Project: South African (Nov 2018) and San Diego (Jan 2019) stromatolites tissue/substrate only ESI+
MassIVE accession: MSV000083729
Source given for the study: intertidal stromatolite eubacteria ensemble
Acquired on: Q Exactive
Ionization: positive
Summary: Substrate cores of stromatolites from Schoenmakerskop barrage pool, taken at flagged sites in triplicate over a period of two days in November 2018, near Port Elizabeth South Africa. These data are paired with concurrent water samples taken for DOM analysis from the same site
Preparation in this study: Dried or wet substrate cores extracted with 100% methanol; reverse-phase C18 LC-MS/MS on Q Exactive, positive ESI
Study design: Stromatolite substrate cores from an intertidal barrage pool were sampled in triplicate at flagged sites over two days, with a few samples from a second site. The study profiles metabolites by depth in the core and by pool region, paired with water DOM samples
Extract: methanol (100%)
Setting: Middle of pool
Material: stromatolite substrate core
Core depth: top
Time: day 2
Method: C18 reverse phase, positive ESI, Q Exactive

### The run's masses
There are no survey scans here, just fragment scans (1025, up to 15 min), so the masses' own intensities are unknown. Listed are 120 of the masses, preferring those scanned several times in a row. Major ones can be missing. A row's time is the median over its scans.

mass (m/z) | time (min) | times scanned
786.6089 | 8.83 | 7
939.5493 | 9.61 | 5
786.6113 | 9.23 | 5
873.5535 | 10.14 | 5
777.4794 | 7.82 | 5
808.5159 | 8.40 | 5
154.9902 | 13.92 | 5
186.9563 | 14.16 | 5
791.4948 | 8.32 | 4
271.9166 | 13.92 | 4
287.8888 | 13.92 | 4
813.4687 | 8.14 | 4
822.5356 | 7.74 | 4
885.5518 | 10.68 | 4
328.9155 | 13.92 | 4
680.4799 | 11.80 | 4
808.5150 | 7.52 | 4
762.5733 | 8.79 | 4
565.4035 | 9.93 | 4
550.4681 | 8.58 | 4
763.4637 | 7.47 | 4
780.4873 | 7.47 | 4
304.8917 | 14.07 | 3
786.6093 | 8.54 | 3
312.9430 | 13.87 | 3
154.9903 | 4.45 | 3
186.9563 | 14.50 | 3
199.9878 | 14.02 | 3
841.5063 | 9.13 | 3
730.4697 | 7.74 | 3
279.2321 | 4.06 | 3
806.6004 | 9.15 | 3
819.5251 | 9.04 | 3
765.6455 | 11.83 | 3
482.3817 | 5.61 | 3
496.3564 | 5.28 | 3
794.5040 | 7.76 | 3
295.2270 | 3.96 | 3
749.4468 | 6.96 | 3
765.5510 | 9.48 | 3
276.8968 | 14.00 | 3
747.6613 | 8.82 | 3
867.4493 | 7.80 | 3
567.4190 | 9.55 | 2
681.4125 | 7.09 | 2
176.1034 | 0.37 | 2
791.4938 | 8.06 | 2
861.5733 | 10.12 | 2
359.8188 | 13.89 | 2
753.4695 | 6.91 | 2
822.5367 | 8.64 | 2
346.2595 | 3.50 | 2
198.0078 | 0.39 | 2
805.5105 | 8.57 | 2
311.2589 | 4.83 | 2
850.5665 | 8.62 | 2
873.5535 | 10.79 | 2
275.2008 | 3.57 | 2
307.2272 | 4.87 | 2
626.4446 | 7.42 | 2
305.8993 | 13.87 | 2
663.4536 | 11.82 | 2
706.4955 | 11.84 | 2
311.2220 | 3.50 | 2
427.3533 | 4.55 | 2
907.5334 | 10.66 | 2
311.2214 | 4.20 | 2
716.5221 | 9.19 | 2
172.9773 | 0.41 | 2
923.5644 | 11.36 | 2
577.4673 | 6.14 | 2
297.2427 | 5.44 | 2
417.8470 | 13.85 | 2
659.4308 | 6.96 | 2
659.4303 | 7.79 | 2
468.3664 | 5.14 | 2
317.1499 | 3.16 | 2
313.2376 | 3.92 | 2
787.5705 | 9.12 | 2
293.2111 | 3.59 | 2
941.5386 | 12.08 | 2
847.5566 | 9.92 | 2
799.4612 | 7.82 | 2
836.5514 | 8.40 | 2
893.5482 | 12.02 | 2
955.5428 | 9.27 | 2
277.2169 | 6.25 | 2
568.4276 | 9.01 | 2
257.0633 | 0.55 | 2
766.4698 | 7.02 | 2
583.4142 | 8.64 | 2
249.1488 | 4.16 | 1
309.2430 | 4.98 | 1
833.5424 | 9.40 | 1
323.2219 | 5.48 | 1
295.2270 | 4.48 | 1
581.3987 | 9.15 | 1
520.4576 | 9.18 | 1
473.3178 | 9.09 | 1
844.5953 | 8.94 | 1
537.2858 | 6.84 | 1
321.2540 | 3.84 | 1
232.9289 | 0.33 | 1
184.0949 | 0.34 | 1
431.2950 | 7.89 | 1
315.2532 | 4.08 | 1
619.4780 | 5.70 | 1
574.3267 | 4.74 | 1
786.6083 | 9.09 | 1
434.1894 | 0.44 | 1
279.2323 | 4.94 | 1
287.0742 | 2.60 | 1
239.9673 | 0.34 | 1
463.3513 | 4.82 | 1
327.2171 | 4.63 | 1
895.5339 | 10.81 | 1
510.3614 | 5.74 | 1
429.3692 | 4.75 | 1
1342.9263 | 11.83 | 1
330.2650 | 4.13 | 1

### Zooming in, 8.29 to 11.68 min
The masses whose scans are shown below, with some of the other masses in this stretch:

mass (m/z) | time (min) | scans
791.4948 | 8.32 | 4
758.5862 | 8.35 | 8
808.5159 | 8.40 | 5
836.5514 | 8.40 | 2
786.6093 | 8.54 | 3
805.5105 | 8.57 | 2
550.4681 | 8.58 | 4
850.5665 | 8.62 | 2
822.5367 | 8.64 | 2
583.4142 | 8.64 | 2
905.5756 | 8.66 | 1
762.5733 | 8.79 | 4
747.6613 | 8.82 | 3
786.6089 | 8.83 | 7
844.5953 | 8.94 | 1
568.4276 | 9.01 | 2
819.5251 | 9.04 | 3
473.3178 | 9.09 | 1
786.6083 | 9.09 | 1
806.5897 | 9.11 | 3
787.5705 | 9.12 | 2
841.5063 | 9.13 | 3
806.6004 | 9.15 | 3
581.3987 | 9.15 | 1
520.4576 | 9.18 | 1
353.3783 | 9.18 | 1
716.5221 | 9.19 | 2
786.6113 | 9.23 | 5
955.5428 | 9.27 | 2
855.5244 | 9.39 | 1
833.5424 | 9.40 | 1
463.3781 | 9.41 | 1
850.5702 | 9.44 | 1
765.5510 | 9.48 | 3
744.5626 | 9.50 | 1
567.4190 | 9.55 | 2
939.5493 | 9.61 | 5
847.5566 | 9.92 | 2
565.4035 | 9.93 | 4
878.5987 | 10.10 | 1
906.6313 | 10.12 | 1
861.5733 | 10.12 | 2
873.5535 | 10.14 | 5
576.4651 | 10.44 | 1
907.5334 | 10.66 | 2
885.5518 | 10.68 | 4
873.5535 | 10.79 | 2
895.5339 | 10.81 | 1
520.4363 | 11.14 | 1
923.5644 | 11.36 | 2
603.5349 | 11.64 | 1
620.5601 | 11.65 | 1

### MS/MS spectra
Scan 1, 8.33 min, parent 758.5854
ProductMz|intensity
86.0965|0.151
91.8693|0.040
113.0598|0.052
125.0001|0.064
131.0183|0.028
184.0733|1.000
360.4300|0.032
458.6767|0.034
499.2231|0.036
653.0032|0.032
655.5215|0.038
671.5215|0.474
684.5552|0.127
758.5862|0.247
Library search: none. Tentative formulas, best first: C46H81NO5P+ 0.37. Low-mass fragments fit 113.0598 C6H9O2+, 86.0965 C5H12N+.

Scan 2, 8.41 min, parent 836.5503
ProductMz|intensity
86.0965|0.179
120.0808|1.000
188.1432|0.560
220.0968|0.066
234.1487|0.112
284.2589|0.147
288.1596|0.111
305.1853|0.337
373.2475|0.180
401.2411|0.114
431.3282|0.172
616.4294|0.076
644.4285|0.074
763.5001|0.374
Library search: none. Formula: undetermined. Low-mass fragments fit 120.0808 C8H10N+, 86.0965 C5H12N+. Commonly read as 120.0808 (phenylalanine immonium), 86.0965 (leucine or isoleucine immonium), though other structures fit.

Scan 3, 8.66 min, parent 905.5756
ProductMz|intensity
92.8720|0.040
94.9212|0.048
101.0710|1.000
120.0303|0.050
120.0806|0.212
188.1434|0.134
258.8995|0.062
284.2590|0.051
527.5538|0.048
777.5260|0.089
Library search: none. Formula: undetermined. Low-mass fragments fit 120.0806 C8H10N+, 101.0710 C4H9N2O+. Commonly read as 120.0806 (phenylalanine immonium), though other structures fit.

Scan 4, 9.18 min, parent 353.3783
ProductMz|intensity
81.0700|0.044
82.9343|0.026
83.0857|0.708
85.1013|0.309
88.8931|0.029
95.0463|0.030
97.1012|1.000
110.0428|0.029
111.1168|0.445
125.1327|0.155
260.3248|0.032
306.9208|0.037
Ion C24H49O+, likely [M+H]+ of C24H48O; structure open. (p = 0.85).
Peaks:
  81.0700: C6H9+
  83.0857: C6H11+
  85.1013: C6H13+
  97.1012: C7H13+
  111.1168: C8H15+
  125.1327: C9H17+

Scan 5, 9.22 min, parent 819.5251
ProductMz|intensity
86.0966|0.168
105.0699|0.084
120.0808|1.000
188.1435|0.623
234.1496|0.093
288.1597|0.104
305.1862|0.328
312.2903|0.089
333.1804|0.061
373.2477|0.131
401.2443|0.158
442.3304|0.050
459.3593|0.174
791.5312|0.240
Ion C47H71N4O8+, likely [M+H]+ of C47H70N4O8; structure open. (p = 0.75).
Peaks:
  86.0966: C5H12N+
  105.0699: C8H9+
  120.0808: C8H10N+
  188.1435: C13H18N+
  234.1496: C14H20NO2+
  288.1597: C17H22NO3+
  305.1862: C17H25N2O3+
  312.2903: C19H38NO2+
  333.1804: C18H25N2O4+
  373.2477: C22H33N2O3+
  401.2443: C23H33N2O4+
  459.3593: C28H47N2O3+
  791.5312: C46H71N4O7+ loss of CO

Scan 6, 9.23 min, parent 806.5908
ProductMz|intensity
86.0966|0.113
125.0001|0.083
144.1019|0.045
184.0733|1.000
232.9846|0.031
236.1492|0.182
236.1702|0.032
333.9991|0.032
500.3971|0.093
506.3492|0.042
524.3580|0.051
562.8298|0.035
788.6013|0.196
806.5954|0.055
DGTS 40:9, C50H79NO7, [M+H]+; DGTS or DGTA betaine lipid by its class-specific fragments.
Peaks:
  144.1019: C7H14NO2+
  236.1492: C10H22NO5+
  506.3492: C29H48NO6+
  524.3580: C29H50NO7+
  806.5954: C50H80NO7+ precursor

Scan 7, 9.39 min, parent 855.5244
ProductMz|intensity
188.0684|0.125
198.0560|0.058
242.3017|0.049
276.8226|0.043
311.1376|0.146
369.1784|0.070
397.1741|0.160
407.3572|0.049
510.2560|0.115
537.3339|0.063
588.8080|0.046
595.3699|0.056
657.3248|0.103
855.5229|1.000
Ion C48H72N4NaO8+, likely [M+Na]+ of C48H72N4O8; structure open. Another ion of the same compound would help confirm this. (p = 0.90).
Peaks:
  188.0684: C9H11NNaO2+
  311.1376: C16H20N2NaO3+
  397.1741: C20H26N2NaO5+
  510.2560: C26H37N3NaO6+
  657.3248: C35H46N4NaO7+ loss of C13H26O
  855.5229: C48H72N4NaO8+ precursor

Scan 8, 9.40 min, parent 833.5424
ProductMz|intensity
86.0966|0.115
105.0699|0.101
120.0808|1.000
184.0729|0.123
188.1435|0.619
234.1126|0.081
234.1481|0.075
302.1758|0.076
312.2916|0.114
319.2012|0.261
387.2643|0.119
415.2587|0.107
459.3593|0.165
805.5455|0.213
Elutes with scan 7, and together they fit one molecule, C48H72N4O8, as [M+Na]+ there and [M+H]+ here. The ion is then C48H73N4O8+.
Peaks:
  86.0966: C5H12N+
  105.0699: C8H9+
  120.0808: C8H10N+
  188.1435: C13H18N+
  234.1126: C13H16NO3+
  234.1481: C14H20NO2+
  302.1758: C18H24NO3+
  319.2012: C18H27N2O3+
  387.2643: C23H35N2O3+
  415.2587: C24H35N2O4+
  459.3593: C28H47N2O3+
  805.5455: C47H73N4O7+ loss of CO

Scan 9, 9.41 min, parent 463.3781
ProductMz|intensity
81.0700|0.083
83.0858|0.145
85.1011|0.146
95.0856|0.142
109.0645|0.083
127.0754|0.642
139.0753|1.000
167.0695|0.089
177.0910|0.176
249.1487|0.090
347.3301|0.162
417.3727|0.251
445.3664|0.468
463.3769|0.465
Best ion formula, uncertain: C29H51O4+. (p = 0.58).
Peaks:
  81.0700: C6H9+
  83.0858: C6H11+
  85.1011: C6H13+
  95.0856: C7H11+
  109.0645: C7H9O+
  127.0754: C7H11O2+
  139.0753: C8H11O2+
  167.0695: C9H11O3+
  177.0910: C11H13O2+
  249.1487: C15H21O3+
  347.3301: C24H43O+ loss of C5H8O3
  417.3727: C28H49O2+ loss of CH2O2
  445.3664: C29H49O3+ loss of H2O
  463.3769: C29H51O4+ precursor

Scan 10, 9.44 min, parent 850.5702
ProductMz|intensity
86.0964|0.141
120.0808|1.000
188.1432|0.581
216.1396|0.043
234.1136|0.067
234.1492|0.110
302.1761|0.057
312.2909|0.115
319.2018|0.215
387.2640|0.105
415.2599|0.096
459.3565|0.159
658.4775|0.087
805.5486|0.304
Comes out with scan 7, and the two masses fit one molecule, C48H72N4O8, as [M+Na]+ there and [M+NH4]+ here. That would make the ion C48H76N5O8+.
Peaks:
  86.0964: C5H12N+
  120.0808: C8H10N+
  188.1432: C13H18N+
  234.1492: C14H20NO2+
  302.1761: C18H24NO3+
  312.2909: C19H38NO2+
  319.2018: C18H27N2O3+
  387.2640: C23H35N2O3+
  415.2599: C24H35N2O4+
  805.5486: C47H73N4O7+ loss of CH3NO

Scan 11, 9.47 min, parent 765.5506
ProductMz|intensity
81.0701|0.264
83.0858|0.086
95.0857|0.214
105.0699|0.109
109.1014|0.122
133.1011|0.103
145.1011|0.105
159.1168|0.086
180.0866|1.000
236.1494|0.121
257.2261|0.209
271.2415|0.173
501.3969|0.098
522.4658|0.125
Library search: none. Formula: undetermined. Low-mass fragments fit 159.1168 C12H15+, 145.1011 C11H13+, 133.1011 C10H13+, 109.1014 C8H13+, 105.0699 C8H9+, 95.0857 C7H11+, 83.0858 C6H11+, 81.0701 C6H9+.

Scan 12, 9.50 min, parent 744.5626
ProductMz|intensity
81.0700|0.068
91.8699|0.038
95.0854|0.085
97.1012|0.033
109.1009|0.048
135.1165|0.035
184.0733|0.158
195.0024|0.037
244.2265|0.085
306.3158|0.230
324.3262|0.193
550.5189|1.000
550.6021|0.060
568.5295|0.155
Ion C41H78NO10+, likely [M+H]+ of C41H77NO10; structure open. (p = 0.92). Likely class: Sphingolipids.
Peaks:
  81.0700: C6H9+
  95.0854: C7H11+
  109.1009: C8H13+
  244.2265: C14H30NO2+
  306.3158: C21H40N+
  324.3262: C21H42NO+
  550.5189: C35H68NO3+ loss of C6H10O7
  568.5295: C35H70NO4+ loss of C6H8O6
Chance of each structure for C41H77NO10 [M+H]+:
  CCCCCCCCCCCCC(O)C(=O)NC(COC1OC(C(=O)O)C(O)C(O)C1O)C(O)CCCCCCCCCC1CC1CCCCCC (0.50)
  something else (0.50)

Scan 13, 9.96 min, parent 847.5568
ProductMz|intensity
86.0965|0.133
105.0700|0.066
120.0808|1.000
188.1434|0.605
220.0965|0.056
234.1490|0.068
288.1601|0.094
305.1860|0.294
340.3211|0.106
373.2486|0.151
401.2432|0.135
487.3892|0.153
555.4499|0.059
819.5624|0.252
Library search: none. Formula: undetermined. Mass differences fit CO to 819.5624. Low-mass fragments fit 120.0808 C8H10N+, 105.0700 C8H9+, 86.0965 C5H12N+. Commonly read as 120.0808 (phenylalanine immonium), though other structures fit.

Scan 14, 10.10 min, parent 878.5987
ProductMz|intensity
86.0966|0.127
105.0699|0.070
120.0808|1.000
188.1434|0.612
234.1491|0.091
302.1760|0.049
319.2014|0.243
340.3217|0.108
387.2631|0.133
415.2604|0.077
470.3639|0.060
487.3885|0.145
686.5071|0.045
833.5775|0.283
Best ion formula, uncertain: C50H80N5O8+. Another ion of the same compound would help confirm this. (p = 0.66).
Peaks:
  86.0966: C5H12N+
  105.0699: C8H9+
  120.0808: C8H10N+
  188.1434: C13H18N+
  234.1491: C14H20NO2+
  302.1760: C18H24NO3+
  319.2014: C18H27N2O3+
  340.3217: C21H42NO2+
  415.2604: C24H35N2O4+
  470.3639: C30H48NO3+
  487.3885: C30H51N2O3+
  833.5775: C49H77N4O7+ loss of CH3NO

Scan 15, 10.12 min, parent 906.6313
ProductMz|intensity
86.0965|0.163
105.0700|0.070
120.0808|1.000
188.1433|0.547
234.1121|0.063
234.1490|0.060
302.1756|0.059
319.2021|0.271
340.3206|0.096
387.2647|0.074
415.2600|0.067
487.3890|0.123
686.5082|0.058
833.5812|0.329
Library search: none. Formula: undetermined. Low-mass fragments fit 120.0808 C8H10N+, 105.0700 C8H9+, 86.0965 C5H12N+. Commonly read as 120.0808 (phenylalanine immonium), 86.0965 (leucine or isoleucine immonium), though other structures fit.

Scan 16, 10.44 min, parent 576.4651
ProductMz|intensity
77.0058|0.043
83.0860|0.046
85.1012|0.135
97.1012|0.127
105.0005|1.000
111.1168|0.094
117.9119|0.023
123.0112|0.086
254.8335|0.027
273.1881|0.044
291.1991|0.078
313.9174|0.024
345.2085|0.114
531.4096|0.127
Ion C32H66NO5S+, likely [M+NH4]+ of C32H62O5S; structure open. (p = 0.94). Likely class: Carboxylic acids and derivatives.
Peaks:
  77.0058: C2H5OS+
  83.0860: C6H11+
  85.1012: C6H13+
  97.1012: C7H13+
  105.0005: C3H5O2S+
  111.1168: C8H15+
  123.0112: C3H7O3S+
  273.1881: C15H29O2S+
  291.1991: C15H31O3S+
  531.4096: C30H59O5S+ loss of C2H7N

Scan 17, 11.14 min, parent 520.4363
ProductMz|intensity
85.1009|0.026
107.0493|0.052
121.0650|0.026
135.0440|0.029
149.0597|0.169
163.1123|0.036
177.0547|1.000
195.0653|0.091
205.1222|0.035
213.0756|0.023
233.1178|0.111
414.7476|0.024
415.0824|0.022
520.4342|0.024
Ion C32H58NO4+, likely [M+NH4]+ of C32H54O4; structure open. (p = 0.93).
Peaks:
  107.0493: C7H7O+
  149.0597: C9H9O2+
  177.0547: C10H9O3+
  195.0653: C10H11O4+
  233.1178: C14H17O3+
  520.4342: C32H58NO4+ precursor

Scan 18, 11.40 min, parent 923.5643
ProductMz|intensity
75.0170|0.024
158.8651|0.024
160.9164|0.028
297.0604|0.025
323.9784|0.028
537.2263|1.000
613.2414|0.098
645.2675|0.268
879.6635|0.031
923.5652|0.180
Ion C56H76N4NaO6+, likely [M+Na]+ of C56H76N4O6; structure open. Another ion of the same compound would help confirm this. (p = 0.81).
Peaks:
  613.2414: C35H34N4NaO5+
  645.2675: C36H38N4NaO6+
  923.5652: C56H76N4NaO6+ precursor

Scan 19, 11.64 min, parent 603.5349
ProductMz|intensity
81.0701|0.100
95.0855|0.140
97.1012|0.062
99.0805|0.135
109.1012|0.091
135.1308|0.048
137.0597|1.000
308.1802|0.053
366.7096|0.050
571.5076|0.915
Best ion formula, uncertain: C39H71O4+. (p = 0.78).
Peaks:
  81.0701: C6H9+
  95.0855: C7H11+
  97.1012: C7H13+
  99.0805: C6H11O+
  109.1012: C8H13+
  137.0597: C8H9O2+
  571.5076: C38H67O3+ loss of CH4O

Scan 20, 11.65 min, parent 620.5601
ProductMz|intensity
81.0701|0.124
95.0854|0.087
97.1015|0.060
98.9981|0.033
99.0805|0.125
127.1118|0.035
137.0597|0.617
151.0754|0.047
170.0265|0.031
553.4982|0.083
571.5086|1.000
Best ion formula, uncertain: C39H74NO4+. Another ion of the same compound would help confirm this. (p = 0.62).
Peaks:
  81.0701: C6H9+
  95.0854: C7H11+
  97.1015: C7H13+
  99.0805: C6H11O+
  137.0597: C8H9O2+
  151.0754: C9H11O2+
  553.4982: C38H65O2+
  571.5086: C38H67O3+

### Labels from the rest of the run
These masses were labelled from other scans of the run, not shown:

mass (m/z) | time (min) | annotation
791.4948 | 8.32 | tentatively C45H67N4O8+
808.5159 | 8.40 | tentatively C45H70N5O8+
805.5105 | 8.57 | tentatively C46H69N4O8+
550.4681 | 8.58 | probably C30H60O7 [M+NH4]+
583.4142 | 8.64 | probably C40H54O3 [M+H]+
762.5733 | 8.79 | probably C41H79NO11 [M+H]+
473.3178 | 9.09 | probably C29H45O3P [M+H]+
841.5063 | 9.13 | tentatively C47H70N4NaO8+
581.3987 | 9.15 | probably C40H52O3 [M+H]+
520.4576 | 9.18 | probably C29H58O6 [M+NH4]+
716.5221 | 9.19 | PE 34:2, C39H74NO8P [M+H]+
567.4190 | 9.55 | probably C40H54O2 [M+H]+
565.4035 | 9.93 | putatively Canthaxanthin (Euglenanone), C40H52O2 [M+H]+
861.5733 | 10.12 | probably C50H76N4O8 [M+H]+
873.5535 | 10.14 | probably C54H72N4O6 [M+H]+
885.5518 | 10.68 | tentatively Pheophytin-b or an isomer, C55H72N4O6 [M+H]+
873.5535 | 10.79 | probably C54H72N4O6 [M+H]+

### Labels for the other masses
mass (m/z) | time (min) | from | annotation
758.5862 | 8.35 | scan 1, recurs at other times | unknown (perhaps background, or a peak's tail)
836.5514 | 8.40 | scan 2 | unknown
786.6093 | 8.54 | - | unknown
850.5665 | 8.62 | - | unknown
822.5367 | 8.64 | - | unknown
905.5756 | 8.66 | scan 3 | unknown
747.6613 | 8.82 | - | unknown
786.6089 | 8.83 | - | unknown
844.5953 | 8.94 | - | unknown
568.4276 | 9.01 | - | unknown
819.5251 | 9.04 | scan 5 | probably C47H70N4O8 [M+H]+
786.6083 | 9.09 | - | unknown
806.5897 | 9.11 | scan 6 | DGTS 40:9, C50H79NO7 [M+H]+
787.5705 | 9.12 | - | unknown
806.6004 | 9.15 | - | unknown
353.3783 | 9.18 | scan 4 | probably C24H48O [M+H]+
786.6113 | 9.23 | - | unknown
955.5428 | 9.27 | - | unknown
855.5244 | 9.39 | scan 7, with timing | probably [M+Na]+ of the molecule that gives 833.5424 (C48H72N4O8)
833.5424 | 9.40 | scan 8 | probably C48H72N4O8 [M+H]+
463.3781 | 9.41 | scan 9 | tentatively C29H51O4+
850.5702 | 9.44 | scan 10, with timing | probably [M+NH4]+ of the molecule that gives 833.5424 (C48H72N4O8)
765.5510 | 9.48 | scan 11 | unknown
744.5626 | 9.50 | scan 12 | probably C41H77NO10 [M+H]+
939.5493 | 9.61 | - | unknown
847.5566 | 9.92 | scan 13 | unknown
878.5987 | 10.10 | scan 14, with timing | probably [M+NH4]+ of the molecule that gives 861.5733 (C50H76N4O8)
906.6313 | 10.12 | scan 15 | unknown
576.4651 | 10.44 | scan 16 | probably C32H62O5S [M+NH4]+
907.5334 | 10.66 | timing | probably [M+Na]+ of the molecule that gives 885.5518 (tentatively Pheophytin-b or an isomer)
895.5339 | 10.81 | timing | probably [M+Na]+ of the molecule that gives 873.5535 (C54H72N4O6)
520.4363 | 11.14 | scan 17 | probably C32H54O4 [M+NH4]+
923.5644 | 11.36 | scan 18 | probably C56H76N4O6 [M+Na]+
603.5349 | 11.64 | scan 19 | tentatively C39H71O4+
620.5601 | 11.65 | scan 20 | tentatively C39H74NO4+

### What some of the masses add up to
- At 9.40 min, 3 masses probably come from one molecule, C48H72N4O8: 833.5424 [M+H]+, 855.5244 [M+Na]+ and 850.5702 [M+NH4]+.
- At 10.12 min, 2 masses probably come from one molecule, C50H76N4O8: 861.5733 [M+H]+ and 878.5987 [M+NH4]+.
- At 10.68 min, 2 masses probably come from one molecule, tentatively Pheophytin-b or an isomer (C55H72N4O6): 885.5518 [M+H]+ and 907.5334 [M+Na]+.
- At 10.79 min, 2 masses probably come from one molecule, C54H72N4O6: 873.5535 [M+H]+ and 895.5339 [M+Na]+.